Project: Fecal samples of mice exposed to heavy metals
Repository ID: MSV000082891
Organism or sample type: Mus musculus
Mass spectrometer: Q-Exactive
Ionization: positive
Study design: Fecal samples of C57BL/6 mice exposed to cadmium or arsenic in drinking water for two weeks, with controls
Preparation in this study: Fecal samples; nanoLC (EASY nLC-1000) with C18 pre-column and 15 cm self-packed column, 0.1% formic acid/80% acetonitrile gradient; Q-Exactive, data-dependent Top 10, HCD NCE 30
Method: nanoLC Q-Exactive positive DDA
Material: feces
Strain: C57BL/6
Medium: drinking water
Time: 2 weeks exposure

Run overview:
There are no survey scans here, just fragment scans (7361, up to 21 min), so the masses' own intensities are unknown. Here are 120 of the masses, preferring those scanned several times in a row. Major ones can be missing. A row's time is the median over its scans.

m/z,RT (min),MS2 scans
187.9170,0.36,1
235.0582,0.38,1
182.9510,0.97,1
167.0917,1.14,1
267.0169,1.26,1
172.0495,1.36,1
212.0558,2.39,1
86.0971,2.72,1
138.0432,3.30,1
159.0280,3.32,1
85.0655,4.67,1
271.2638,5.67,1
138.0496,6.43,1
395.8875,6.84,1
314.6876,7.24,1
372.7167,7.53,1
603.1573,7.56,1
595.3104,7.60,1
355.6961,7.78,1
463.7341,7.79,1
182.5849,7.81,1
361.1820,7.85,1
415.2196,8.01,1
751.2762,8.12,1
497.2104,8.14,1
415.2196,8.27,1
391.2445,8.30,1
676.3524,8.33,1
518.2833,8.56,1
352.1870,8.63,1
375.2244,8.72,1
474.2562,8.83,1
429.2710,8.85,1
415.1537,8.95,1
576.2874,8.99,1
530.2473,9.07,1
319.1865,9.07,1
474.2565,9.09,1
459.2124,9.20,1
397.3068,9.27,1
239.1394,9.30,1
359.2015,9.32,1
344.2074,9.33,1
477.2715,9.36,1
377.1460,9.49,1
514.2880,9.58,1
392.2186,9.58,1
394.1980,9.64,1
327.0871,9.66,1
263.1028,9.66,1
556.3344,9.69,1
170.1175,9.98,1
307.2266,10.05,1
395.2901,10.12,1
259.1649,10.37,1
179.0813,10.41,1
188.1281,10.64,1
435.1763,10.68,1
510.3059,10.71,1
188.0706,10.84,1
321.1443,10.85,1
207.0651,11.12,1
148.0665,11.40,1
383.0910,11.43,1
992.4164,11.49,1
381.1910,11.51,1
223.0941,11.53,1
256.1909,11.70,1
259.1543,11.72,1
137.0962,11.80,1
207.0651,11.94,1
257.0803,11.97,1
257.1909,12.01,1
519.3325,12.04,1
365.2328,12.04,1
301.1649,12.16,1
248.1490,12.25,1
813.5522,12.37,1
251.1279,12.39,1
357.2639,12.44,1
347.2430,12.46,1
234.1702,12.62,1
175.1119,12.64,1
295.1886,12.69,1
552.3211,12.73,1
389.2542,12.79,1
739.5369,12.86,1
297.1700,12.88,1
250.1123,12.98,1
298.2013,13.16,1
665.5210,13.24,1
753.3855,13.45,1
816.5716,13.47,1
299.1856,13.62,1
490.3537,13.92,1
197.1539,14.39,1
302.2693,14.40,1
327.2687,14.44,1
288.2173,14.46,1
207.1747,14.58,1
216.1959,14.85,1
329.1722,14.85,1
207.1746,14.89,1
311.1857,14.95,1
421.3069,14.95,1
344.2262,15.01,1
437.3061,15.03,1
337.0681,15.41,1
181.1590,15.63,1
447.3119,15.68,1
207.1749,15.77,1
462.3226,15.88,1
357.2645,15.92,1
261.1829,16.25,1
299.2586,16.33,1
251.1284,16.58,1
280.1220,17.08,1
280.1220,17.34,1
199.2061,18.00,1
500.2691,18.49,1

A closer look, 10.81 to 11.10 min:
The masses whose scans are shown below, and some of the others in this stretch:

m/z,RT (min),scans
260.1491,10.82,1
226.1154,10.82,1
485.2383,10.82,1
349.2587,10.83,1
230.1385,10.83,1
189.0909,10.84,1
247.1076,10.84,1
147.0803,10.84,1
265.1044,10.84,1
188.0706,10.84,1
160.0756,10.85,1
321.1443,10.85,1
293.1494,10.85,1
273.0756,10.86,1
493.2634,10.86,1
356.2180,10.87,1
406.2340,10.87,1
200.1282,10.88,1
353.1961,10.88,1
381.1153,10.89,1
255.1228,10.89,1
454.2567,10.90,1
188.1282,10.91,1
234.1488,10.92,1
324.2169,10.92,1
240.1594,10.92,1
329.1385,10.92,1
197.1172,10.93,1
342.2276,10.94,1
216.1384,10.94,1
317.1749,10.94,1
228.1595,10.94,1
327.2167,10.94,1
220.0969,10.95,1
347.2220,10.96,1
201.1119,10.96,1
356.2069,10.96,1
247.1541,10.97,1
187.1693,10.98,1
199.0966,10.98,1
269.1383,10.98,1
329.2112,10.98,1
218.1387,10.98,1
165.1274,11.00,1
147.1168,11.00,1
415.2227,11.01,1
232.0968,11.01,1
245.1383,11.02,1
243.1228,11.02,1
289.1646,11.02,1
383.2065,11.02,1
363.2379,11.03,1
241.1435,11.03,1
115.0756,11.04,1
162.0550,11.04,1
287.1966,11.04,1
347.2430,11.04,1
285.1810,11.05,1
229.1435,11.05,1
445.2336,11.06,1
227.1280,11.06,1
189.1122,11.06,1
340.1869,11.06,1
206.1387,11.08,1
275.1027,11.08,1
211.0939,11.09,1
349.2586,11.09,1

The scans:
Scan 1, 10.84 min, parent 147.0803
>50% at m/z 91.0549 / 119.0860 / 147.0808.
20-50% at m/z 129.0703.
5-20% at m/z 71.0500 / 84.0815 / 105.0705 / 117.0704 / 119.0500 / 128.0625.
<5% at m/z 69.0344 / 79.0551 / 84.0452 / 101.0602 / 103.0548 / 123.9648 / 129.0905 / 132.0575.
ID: The ion is C10H11O+. Estimated probability 1.00.
Peak assignments: 69.0344: C4H5O+ (loss of C6H6); 71.0500: C4H7O+ (loss of C6H4); 79.0551: C6H7+ (loss of C4H4O); 91.0549: C7H7+ (loss of C3H4O); 103.0548: C8H7+ (loss of C2H4O); 105.0705: C8H9+ (loss of C2H2O); 117.0704: C9H9+ (loss of CH2O); 119.0500: C8H7O+ (loss of C2H4); 119.0860: C9H11+ (loss of CO); 129.0703: C10H9+ (loss of H2O); 147.0808: C10H11O+ (precursor)

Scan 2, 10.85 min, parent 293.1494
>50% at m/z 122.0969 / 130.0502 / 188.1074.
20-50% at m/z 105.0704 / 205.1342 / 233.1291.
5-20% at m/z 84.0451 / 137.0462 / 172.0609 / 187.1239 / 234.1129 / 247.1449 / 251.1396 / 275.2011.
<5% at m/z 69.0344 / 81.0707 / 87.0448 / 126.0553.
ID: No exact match. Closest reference: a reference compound, CC(=O)NC(CCC(=O)O)C(=O)NCCc1ccc(O)cc1 ([M+H]+ 309.1445), shifted by -15.9949 (-O). Likely C15H20N2O4, observed as [M+H]+. Most simply one oxygen fewer (a deoxy form), position undetermined. The scaffold is a hypothesis.
Peak assignments: 84.0451: C4H6NO+; 105.0704: C8H9+; 122.0969: C8H12N+; 126.0553: C6H8NO2+; 130.0502: C5H8NO3+; 172.0609: C7H10NO4+; 187.1239: C12H15N2+; 188.1074: C12H14NO+; 205.1342: C12H17N2O+ (loss of C3H4O3); 233.1291: C13H17N2O2+ (loss of C2H4O2); 234.1129: C13H16NO3+ (loss of C2H5NO); 247.1449: C14H19N2O2+ (loss of CH2O2); 251.1396: C13H19N2O3+ (loss of C2H2O)

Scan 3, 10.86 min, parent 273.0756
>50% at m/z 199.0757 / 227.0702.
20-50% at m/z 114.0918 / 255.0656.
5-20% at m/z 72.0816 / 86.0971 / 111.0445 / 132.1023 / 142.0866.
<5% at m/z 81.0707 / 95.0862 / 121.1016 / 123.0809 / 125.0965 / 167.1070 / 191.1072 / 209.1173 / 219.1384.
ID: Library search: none. Tentative formulas, best first: C10H14ClN4O3+, score 0.18. Neutral losses: H2O to 255.0656, CH2O2 to 227.0702, C2H2O3 to 199.0757. Small ions: 111.0445 C6H7O2+, 86.0971 C5H12N+, 72.0816 C4H10N+.

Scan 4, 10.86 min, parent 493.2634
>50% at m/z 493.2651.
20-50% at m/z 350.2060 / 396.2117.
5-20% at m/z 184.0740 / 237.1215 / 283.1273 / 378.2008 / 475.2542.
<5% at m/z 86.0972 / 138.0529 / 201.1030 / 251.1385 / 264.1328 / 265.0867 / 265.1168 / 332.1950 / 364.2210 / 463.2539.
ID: Likely formula C22H38N4O7 ([M+Na]+, ion C22H38N4NaO7+). Estimated probability 0.99.
Peak assignments: 86.0972: C5H12N+; 138.0529: C5H9NNaO2+; 201.1030: C12H13N2O+; 251.1385: C11H20N2NaO3+; 264.1328: C11H19N3NaO3+; 265.0867: C17H13O3+; 332.1950: C16H27N3NaO3+; 350.2060: C16H29N3NaO4+; 364.2210: C17H31N3NaO4+; 378.2008: C17H29N3NaO5+; 396.2117: C17H31N3NaO6+ (loss of C5H7NO); 463.2539: C21H36N4NaO6+ (loss of CH2O); 475.2542: C22H36N4NaO6+ (loss of H2O); 493.2651: C22H38N4NaO7+ (precursor)

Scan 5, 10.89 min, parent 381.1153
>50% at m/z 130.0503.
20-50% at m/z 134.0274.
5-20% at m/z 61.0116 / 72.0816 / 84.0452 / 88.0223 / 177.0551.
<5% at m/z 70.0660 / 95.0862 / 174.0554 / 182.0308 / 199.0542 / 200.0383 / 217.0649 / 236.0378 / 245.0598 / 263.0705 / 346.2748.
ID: Best ion formula, uncertain: C14H25N2O6S2+. Estimated probability 0.57.
Peak assignments: 61.0116: C2H5S+; 72.0816: C4H10N+; 84.0452: C4H6NO+; 88.0223: C3H6NS+; 130.0503: C5H8NO3+; 134.0274: C4H8NO2S+; 174.0554: C10H8NO2+; 177.0551: C10H9O3+; 182.0308: C5H12NO2S2+; 245.0598: C9H13N2O4S+; 263.0705: C9H15N2O5S+

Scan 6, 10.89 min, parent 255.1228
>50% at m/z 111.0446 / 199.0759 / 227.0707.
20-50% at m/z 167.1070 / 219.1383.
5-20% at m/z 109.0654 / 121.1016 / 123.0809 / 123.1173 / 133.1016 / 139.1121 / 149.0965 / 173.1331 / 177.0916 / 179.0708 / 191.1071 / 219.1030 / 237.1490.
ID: Best ion formula, uncertain: C13H19O5+. Estimated probability 0.79.
Peak assignments: 109.0654: C7H9O+; 111.0446: C6H7O2+; 121.1016: C9H13+; 123.0809: C8H11O+; 123.1173: C9H15+; 133.1016: C10H13+; 139.1121: C9H15O+; 149.0965: C10H13O+; 167.1070: C10H15O2+ (loss of C3H4O3); 177.0916: C11H13O2+ (loss of C2H6O3); 179.0708: C10H11O3+ (loss of C3H8O2); 191.1071: C12H15O2+ (loss of CH2O2 + H2O); 219.1030: C13H15O3+ (loss of 2 H2O)

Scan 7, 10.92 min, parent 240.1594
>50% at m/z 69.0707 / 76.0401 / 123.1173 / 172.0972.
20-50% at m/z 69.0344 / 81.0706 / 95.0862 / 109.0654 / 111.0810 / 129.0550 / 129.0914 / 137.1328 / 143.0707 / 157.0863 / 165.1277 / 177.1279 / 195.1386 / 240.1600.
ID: Best ion formula, uncertain: C13H22NO3+. Estimated probability 0.81. Class: Carboxylic acids and derivatives.
Peak assignments: 69.0344: C4H5O+; 69.0707: C5H9+; 76.0401: C2H6NO2+; 81.0706: C6H9+; 95.0862: C7H11+; 109.0654: C7H9O+; 111.0810: C7H11O+; 123.1173: C9H15+; 129.0550: C6H9O3+; 129.0914: C7H13O2+; 137.1328: C10H17+; 143.0707: C7H11O3+ (loss of C6H11N); 157.0863: C8H13O3+ (loss of C5H9N); 165.1277: C11H17O+ (loss of C2H5NO2); 172.0972: C8H14NO3+ (loss of C5H8); 177.1279: C12H17O+ (loss of CH5NO2); 195.1386: C12H19O2+ (loss of CH3NO); 240.1600: C13H22NO3+ (precursor)

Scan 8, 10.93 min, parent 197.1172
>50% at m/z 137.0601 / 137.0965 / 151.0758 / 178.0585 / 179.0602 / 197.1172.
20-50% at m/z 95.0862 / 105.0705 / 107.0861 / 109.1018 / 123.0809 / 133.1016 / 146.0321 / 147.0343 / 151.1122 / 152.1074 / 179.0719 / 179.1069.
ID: Best ion formula, uncertain: C11H17O3+. Estimated probability 0.77.
Peak assignments: 95.0862: C7H11+; 105.0705: C8H9+ (loss of C3H8O3); 107.0861: C8H11+ (loss of C3H6O3); 109.1018: C8H13+ (loss of C3H4O3); 123.0809: C8H11O+ (loss of C3H6O2); 133.1016: C10H13+ (loss of CH2O2 + H2O); 137.0601: C8H9O2+ (loss of C3H8O); 137.0965: C9H13O+ (loss of C2H4O2); 151.0758: C9H11O2+ (loss of C2H6O); 151.1122: C10H15O+ (loss of CH2O2); 179.1069: C11H15O2+ (loss of H2O); 197.1172: C11H17O3+ (precursor)

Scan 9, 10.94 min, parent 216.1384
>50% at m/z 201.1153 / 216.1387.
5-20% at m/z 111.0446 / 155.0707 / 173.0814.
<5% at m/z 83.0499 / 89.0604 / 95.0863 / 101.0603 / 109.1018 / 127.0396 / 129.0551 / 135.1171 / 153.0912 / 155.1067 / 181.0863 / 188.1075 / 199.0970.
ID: The ion is C14H18NO+. Another ion of the same compound would help confirm this. Estimated probability 0.96.
Peak assignments: 188.1075: C12H14NO+ (loss of C2H4); 201.1153: C13H15NO+•; 216.1387: C14H18NO+ (precursor)

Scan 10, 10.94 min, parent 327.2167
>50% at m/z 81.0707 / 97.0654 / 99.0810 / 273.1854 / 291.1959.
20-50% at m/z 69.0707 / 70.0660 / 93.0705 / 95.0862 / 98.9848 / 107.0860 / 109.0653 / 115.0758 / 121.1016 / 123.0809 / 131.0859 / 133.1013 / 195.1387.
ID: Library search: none. Formula: undetermined. Neutral losses: 2 H2O to 291.1959, 3 H2O to 273.1854. Small ions: 133.1013 C10H13+, 123.0809 C8H11O+, 121.1016 C9H13+, 115.0758 C6H11O2+, 109.0653 C7H9O+, 107.0860 C8H11+, 99.0810 C6H11O+, 97.0654 C6H9O+, 95.0862 C7H11+, 93.0705 C7H9+, 81.0707 C6H9+, 70.0660 C4H8N+, 69.0707 C5H9+.

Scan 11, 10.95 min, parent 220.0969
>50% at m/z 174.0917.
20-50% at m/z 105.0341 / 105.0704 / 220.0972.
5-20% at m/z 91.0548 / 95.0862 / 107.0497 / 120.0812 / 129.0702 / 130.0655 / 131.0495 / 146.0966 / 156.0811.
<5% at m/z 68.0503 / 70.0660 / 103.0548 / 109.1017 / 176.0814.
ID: The ion is C12H14NO3+. Estimated probability 0.98.
Peak assignments: 68.0503: C4H6N+; 70.0660: C4H8N+; 91.0548: C7H7+; 95.0862: C7H11+; 103.0548: C8H7+; 105.0341: C7H5O+; 105.0704: C8H9+; 107.0497: C7H7O+; 120.0812: C8H10N+; 129.0702: C10H9+ (loss of C2H5NO3); 130.0655: C9H8N+ (loss of C3H6O3); 131.0495: C9H7O+ (loss of C3H7NO2); 146.0966: C10H12N+ (loss of C2H2O3); 156.0811: C11H10N+ (loss of CH2O2 + H2O); 174.0917: C11H12NO+ (loss of CH2O2); 220.0972: C12H14NO3+ (precursor)

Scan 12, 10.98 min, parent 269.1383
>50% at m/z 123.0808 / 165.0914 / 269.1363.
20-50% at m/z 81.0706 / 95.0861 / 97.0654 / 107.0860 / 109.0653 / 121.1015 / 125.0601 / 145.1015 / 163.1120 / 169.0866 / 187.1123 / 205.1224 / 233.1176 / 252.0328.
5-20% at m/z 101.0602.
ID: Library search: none. Formula: undetermined. Neutral losses: 2 H2O to 233.1176, CH2O2 + H2O to 205.1224, C6H10O4 to 123.0808, C6H10O5 to 107.0860. Small ions: 145.1015 C11H13+, 121.1015 C9H13+, 109.0653 C7H9O+, 107.0860 C8H11+, 101.0602 C5H9O2+, 97.0654 C6H9O+, 95.0861 C7H11+, 81.0706 C6H9+.

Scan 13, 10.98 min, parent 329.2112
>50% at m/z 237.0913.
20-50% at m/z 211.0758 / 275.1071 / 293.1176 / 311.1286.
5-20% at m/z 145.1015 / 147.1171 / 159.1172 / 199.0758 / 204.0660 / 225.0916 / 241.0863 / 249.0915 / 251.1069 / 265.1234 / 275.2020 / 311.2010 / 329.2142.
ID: Best ion formula, uncertain: C21H29O3+. Some main peaks are unassigned, so the spectrum may be mixed.

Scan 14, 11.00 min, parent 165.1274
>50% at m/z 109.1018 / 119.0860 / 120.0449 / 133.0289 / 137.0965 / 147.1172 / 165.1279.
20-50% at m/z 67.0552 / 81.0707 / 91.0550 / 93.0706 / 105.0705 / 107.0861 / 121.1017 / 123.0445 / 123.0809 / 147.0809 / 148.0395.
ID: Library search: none. Tentative formulas, best first: C11H17O+, score 0.94. Assuming C11H17O+: fragment formulas: 147.1172 C11H15+, 137.0965 C9H13O+, 123.0809 C8H11O+, 121.1017 C9H13+, 119.0860 C9H11+, 109.1018 C8H13+, 107.0861 C8H11+, 105.0705 C8H9+, 93.0706 C7H9+, 91.0550 C7H7+, 81.0707 C6H9+, 67.0552 C5H7+. Neutral losses: H2O to 147.1172, C2H4 to 137.0965, C3H6 to 123.0809, C2H6O to 119.0860.

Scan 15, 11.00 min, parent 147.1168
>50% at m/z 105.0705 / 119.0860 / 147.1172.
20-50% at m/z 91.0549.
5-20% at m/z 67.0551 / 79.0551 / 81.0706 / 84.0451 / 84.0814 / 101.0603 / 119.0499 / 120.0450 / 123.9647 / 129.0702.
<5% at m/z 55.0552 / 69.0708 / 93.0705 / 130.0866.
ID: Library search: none. Formula: undetermined. Neutral losses: C2H4 to 119.0860, C3H6 to 105.0705, C4H8 to 91.0549. Small ions: 119.0860 C9H11+, 105.0705 C8H9+, 93.0705 C7H9+, 91.0549 C7H7+, 81.0706 C6H9+, 79.0551 C6H7+, 69.0708 C5H9+, 67.0551 C5H7+, 55.0552 C4H7+.

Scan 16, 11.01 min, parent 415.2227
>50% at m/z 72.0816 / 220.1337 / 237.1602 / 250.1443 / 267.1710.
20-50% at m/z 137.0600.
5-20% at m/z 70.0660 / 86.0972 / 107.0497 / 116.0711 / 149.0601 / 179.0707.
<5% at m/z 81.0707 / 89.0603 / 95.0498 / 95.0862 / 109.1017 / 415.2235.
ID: Likely formula C23H30N2O5 ([M+H]+, ion C23H31N2O5+). Estimated probability 0.96.
Chance of each structure for C23H30N2O5 [M+H]+: COc1cc(CCC(=O)NCCCCNC(=O)CCc2ccc(O)cc2)ccc1O (in silico) 20%; other 80%
Peak assignments: 70.0660: C4H8N+; 72.0816: C4H10N+; 86.0972: C5H12N+; 107.0497: C7H7O+; 116.0711: C5H10NO2+; 137.0600: C8H9O2+; 149.0601: C9H9O2+; 179.0707: C10H11O3+; 220.1337: C13H18NO2+; 237.1602: C13H21N2O2+; 250.1443: C14H20NO3+; 267.1710: C14H23N2O3+; 415.2235: C23H31N2O5+ (precursor)

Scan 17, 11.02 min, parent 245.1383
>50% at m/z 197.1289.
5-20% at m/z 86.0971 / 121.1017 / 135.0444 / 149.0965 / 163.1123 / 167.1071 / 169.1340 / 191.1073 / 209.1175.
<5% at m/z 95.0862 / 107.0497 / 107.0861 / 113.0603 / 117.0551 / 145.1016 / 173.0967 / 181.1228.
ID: Likely formula C12H20O5 ([M+H]+, ion C12H21O5+). Some main peaks are unassigned, so the spectrum may be mixed.

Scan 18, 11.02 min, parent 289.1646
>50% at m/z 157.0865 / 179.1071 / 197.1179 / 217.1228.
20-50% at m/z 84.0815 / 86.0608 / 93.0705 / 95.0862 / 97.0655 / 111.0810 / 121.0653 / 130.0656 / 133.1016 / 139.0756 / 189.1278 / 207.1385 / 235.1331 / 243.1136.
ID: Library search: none. Formula: undetermined. Neutral losses: 3 H2O to 235.1331. Small ions: 130.0656 C9H8N+, 121.0653 C8H9O+, 111.0810 C7H11O+, 97.0655 C6H9O+, 95.0862 C7H11+, 93.0705 C7H9+, 86.0608 C4H8NO+, 84.0815 C5H10N+.

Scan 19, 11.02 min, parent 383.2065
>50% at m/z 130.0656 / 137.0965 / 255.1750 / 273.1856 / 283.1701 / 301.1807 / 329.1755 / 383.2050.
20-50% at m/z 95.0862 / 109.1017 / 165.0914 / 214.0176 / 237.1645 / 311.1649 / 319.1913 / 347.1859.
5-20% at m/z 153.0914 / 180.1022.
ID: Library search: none. Formula: undetermined. Neutral losses: 2 H2O to 347.1859, 3 H2O to 329.1755, CH2O2 + H2O to 319.1913. Small ions: 130.0656 C9H8N+, 109.1017 C8H13+, 95.0862 C7H11+.

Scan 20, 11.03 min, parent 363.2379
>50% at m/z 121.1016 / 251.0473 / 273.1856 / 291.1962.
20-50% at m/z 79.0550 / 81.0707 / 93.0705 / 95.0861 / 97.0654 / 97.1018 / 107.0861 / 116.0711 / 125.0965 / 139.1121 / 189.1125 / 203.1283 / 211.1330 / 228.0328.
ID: Likely formula C18H34O7 ([M+H]+, ion C18H35O7+). Estimated probability 0.81.
Peak assignments: 79.0550: C6H7+; 81.0707: C6H9+; 93.0705: C7H9+; 95.0861: C7H11+; 97.0654: C6H9O+; 97.1018: C7H13+; 107.0861: C8H11+; 121.1016: C9H13+; 125.0965: C8H13O+; 139.1121: C9H15O+; 189.1125: C9H17O4+; 203.1283: C10H19O4+; 273.1856: C18H25O2+; 291.1962: C18H27O3+

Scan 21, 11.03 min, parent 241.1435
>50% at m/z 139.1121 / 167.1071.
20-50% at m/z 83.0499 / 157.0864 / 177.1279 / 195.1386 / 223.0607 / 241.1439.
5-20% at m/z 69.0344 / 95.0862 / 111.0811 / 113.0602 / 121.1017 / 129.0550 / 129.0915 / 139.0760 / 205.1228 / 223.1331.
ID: Likely formula C13H20O4 ([M+H]+, ion C13H21O4+). Estimated probability 0.83.
Peak assignments: 69.0344: C4H5O+; 83.0499: C5H7O+; 95.0862: C7H11+; 111.0811: C7H11O+; 113.0602: C6H9O2+; 121.1017: C9H13+; 129.0550: C6H9O3+; 129.0915: C7H13O2+; 139.0760: C8H11O2+; 139.1121: C9H15O+; 157.0864: C8H13O3+ (loss of C5H8O); 167.1071: C10H15O2+ (loss of C3H6O2); 177.1279: C12H17O+ (loss of CH2O2 + H2O); 195.1386: C12H19O2+ (loss of CH2O2); 205.1228: C13H17O2+ (loss of 2 H2O); 223.1331: C13H19O3+ (loss of H2O); 241.1439: C13H21O4+ (precursor)

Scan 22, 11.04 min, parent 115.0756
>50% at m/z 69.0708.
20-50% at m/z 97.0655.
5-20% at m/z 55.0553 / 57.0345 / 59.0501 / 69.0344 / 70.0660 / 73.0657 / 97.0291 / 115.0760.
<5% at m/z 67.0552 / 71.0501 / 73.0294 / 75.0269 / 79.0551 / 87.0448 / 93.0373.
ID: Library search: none. Formula: undetermined. Neutral losses: H2O to 97.0655, C2H2O to 73.0657, CH2O2 to 69.0708, C2H4O2 to 55.0553. Small ions: 97.0655 C6H9O+, 73.0657 C4H9O+, 70.0660 C4H8N+, 69.0708 C5H9+, 69.0344 C4H5O+, 59.0501 C3H7O+, 57.0345 C3H5O+, 55.0553 C4H7+.

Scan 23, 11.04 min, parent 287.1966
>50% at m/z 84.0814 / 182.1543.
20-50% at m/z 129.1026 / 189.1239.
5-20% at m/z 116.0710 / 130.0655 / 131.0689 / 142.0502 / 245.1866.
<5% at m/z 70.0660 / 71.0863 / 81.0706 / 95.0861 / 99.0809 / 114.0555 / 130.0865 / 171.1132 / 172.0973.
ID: Likely formula C14H26N2O4 ([M+H]+, ion C14H27N2O4+). Estimated probability 0.98. Class: Carboxylic acids and derivatives.
Chance of each structure for C14H26N2O4 [M+H]+: CCCCCC(=O)NCCCCC(NC(C)=O)C(=O)O (in silico) 22%; other 78%
Peak assignments: 84.0814: C5H10N+; 116.0710: C5H10NO2+; 129.1026: C6H13N2O+; 130.0655: C9H8N+; 130.0865: C6H12NO2+; 142.0502: C6H8NO3+; 171.1132: C8H15N2O2+; 182.1543: C11H20NO+; 189.1239: C8H17N2O3+ (loss of C6H10O); 245.1866: C12H25N2O3+ (loss of C2H2O)

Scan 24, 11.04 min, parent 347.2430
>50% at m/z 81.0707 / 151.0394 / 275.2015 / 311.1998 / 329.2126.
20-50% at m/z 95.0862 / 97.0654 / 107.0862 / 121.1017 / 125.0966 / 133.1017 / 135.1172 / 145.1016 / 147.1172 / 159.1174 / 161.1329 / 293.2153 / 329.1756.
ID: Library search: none. Formula: undetermined. Small ions: 147.1172 C11H15+, 145.1016 C11H13+, 135.1172 C10H15+, 133.1017 C10H13+, 121.1017 C9H13+, 107.0862 C8H11+, 97.0654 C6H9O+, 95.0862 C7H11+, 81.0707 C6H9+.

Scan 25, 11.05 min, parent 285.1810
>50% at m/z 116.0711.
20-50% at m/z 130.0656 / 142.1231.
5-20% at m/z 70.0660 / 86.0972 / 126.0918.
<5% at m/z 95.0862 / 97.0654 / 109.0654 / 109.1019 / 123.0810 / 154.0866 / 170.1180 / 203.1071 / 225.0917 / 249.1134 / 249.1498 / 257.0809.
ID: Likely formula C14H24N2O4 ([M+H]+, ion C14H25N2O4+). A better scan would help confirm this. Estimated probability 0.84.
Chance of each structure for C14H24N2O4 [M+H]+: CCC(=O)NC(C(=O)N1CCCC1C(=O)O)C(C)CC (in silico) 7%; CCC(=O)NC(CC(C)C)C(=O)N1CCCC1C(=O)O (in silico) 3%; other 90%
Peak assignments: 70.0660: C4H8N+; 86.0972: C5H12N+; 95.0862: C7H11+; 116.0711: C5H10NO2+; 126.0918: C7H12NO+; 130.0656: C9H8N+; 142.1231: C8H16NO+; 170.1180: C9H16NO2+

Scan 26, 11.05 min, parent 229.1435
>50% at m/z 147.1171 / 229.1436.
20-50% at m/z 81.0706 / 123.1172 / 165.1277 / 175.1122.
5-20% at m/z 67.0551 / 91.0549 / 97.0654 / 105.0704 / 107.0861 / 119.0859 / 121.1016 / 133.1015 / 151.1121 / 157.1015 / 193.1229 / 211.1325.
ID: Probably FA 12:2;O2, C12H20O4, as [M+H]+. Estimated probability 0.77.
Peak assignments: 67.0551: C5H7+; 81.0706: C6H9+; 91.0549: C7H7+; 97.0654: C6H9O+; 105.0704: C8H9+; 107.0861: C8H11+; 119.0859: C9H11+; 121.1016: C9H13+; 123.1172: C9H15+; 133.1015: C10H13+; 147.1171: C11H15+; 151.1121: C10H15O+ (loss of C2H6O3); 157.1015: C12H13+; 165.1277: C11H17O+ (loss of CH2O2 + H2O); 175.1122: C12H15O+ (loss of 3 H2O); 193.1229: C12H17O2+ (loss of 2 H2O); 229.1436: C12H21O4+ (precursor)

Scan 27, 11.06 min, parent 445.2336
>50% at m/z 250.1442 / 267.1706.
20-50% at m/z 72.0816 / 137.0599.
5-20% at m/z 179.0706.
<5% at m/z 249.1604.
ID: [M+H]+ of C24H32N2O6; best candidate, uncertain: JBIR-94, COc1cc(CCC(=O)NCCCCNC(=O)CCc2ccc(O)c(OC)c2)ccc1O. Estimated probability 0.70. Class: Phenols.
Chance of each structure for C24H32N2O6 [M+H]+: JBIR-94, COc1cc(CCC(=O)NCCCCNC(=O)CCc2ccc(O)c(OC)c2)ccc1O 70%; other 30%
Peak assignments: 72.0816: C4H10N+; 137.0599: C8H9O2+; 179.0706: C10H11O3+; 250.1442: C14H20NO3+; 267.1706: C14H23N2O3+

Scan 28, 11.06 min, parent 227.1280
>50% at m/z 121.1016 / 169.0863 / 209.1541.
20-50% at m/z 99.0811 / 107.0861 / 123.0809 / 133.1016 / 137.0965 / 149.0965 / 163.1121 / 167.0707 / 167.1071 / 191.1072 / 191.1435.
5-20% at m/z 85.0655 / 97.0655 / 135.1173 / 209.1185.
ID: Likely formula C12H18O4 ([M+H]+, ion C12H19O4+). A better scan would help confirm this. Estimated probability 0.81.
Peak assignments: 85.0655: C5H9O+; 97.0655: C6H9O+; 99.0811: C6H11O+; 107.0861: C8H11+; 121.1016: C9H13+; 123.0809: C8H11O+; 133.1016: C10H13+ (loss of C2H6O4); 135.1173: C10H15+ (loss of C2H4O4); 137.0965: C9H13O+ (loss of C3H6O3); 149.0965: C10H13O+ (loss of C2H6O3); 163.1121: C11H15O+ (loss of CH2O2 + H2O); 167.0707: C9H11O3+ (loss of C3H8O); 167.1071: C10H15O2+ (loss of C2H4O2); 169.0863: C9H13O3+ (loss of C3H6O); 191.1072: C12H15O2+ (loss of 2 H2O); 209.1185: C12H17O3+ (loss of H2O)

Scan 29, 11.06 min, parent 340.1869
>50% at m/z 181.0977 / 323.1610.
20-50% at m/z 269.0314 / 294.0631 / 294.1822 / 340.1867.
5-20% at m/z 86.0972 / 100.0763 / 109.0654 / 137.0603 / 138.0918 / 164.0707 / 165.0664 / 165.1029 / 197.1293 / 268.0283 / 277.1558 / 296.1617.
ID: Likely formula C16H25N3O5 ([M+H]+, ion C16H26N3O5+). Estimated probability 0.75.
Peak assignments: 86.0972: C5H12N+; 100.0763: C5H10NO+; 109.0654: C7H9O+; 137.0603: C8H9O2+; 138.0918: C8H12NO+; 164.0707: C9H10NO2+; 165.0664: C8H9N2O2+; 165.1029: C9H13N2O+; 181.0977: C9H13N2O2+; 197.1293: C10H17N2O2+; 277.1558: C15H21N2O3+ (loss of CH5NO2); 294.1822: C15H24N3O3+ (loss of CH2O2); 296.1617: C14H22N3O4+ (loss of C2H4O); 323.1610: C16H23N2O5+ (loss of NH3); 340.1867: C16H26N3O5+ (precursor)

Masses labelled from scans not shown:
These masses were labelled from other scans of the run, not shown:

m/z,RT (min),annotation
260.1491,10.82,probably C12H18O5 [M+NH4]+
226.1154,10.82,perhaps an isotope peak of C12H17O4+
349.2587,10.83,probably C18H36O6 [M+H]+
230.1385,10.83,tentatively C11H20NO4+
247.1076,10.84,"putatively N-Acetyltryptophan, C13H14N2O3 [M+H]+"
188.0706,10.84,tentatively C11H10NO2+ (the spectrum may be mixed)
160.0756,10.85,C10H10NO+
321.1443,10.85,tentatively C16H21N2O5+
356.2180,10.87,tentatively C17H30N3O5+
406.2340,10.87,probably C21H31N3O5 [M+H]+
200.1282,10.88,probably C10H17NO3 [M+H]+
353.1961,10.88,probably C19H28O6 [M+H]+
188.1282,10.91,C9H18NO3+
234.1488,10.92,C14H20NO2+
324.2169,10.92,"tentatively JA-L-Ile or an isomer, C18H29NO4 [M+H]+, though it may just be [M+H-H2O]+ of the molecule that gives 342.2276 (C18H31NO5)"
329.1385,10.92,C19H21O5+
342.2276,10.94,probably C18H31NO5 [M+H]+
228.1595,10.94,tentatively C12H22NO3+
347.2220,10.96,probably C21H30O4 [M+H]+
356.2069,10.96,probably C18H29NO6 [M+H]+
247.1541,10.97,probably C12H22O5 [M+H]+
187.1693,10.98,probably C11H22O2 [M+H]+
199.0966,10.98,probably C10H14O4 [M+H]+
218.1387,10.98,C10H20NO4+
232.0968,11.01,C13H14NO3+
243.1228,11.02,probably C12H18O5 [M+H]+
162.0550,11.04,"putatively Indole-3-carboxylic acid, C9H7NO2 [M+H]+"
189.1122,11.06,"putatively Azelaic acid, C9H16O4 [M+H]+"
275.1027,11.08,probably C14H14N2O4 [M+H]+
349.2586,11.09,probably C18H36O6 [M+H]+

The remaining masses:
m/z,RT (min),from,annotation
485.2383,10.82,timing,probably [2M+H]+ of the molecule that gives 260.1491 (C12H18O5)
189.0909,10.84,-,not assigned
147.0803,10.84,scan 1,C10H11O+
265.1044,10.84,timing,probably [M+Na]+ of the molecule that gives 260.1491 (C12H18O5)
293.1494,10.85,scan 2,probably C15H20N2O4 [M+H]+
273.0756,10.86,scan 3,not assigned
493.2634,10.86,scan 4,probably C22H38N4O7 [M+Na]+
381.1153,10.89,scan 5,tentatively C14H25N2O6S2+
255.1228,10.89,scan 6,tentatively C13H19O5+
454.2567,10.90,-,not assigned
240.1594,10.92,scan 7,tentatively C13H22NO3+
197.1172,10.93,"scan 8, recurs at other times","tentatively C11H17O3+ (perhaps background, or a peak's tail)"
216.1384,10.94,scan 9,probably C14H18NO+
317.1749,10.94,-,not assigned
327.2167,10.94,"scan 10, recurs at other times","not assigned (perhaps background, or a peak's tail)"
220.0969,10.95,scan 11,C12H14NO3+
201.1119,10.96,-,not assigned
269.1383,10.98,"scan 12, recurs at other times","not assigned (perhaps background, or a peak's tail)"
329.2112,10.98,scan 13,tentatively C21H29O3+ (the spectrum may be mixed)
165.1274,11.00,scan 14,not assigned
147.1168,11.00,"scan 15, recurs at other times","not assigned (perhaps background, or a peak's tail)"
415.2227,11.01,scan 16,probably C23H30N2O5 [M+H]+
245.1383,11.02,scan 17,probably C12H20O5 [M+H]+ (the spectrum may be mixed)
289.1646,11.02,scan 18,not assigned
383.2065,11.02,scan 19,not assigned
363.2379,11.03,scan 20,probably C18H34O7 [M+H]+
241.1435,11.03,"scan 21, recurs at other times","probably C13H20O4 [M+H]+ (perhaps background, or a peak's tail)"
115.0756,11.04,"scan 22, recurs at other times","not assigned (perhaps background, or a peak's tail)"
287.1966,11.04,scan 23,probably C14H26N2O4 [M+H]+
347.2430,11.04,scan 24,not assigned
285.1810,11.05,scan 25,probably C14H24N2O4 [M+H]+
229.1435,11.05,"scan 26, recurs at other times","likely FA 12:2;O2, C12H20O4 [M+H]+ (perhaps background, or a peak's tail)"
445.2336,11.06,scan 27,"tentatively JBIR-94, C24H32N2O6 [M+H]+"
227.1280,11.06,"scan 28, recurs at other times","probably C12H18O4 [M+H]+ (perhaps background, or a peak's tail)"
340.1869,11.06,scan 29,probably C16H25N3O5 [M+H]+
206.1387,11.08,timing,probably [M+NH4]+ of the molecule that gives 189.1122 (putatively Azelaic acid)
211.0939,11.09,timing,probably [M+Na]+ of the molecule that gives 189.1122 (putatively Azelaic acid)

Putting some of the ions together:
- At 10.82 min, 3 masses probably come from one molecule, C12H18O5: 260.1491 [M+NH4]+, 265.1044 [M+Na]+ and 485.2383 [2M+H]+.
- At 11.06 min, 3 masses probably come from one molecule, putatively Azelaic acid (C9H16O4): 189.1122 [M+H]+, 211.0939 [M+Na]+ and 206.1387 [M+NH4]+.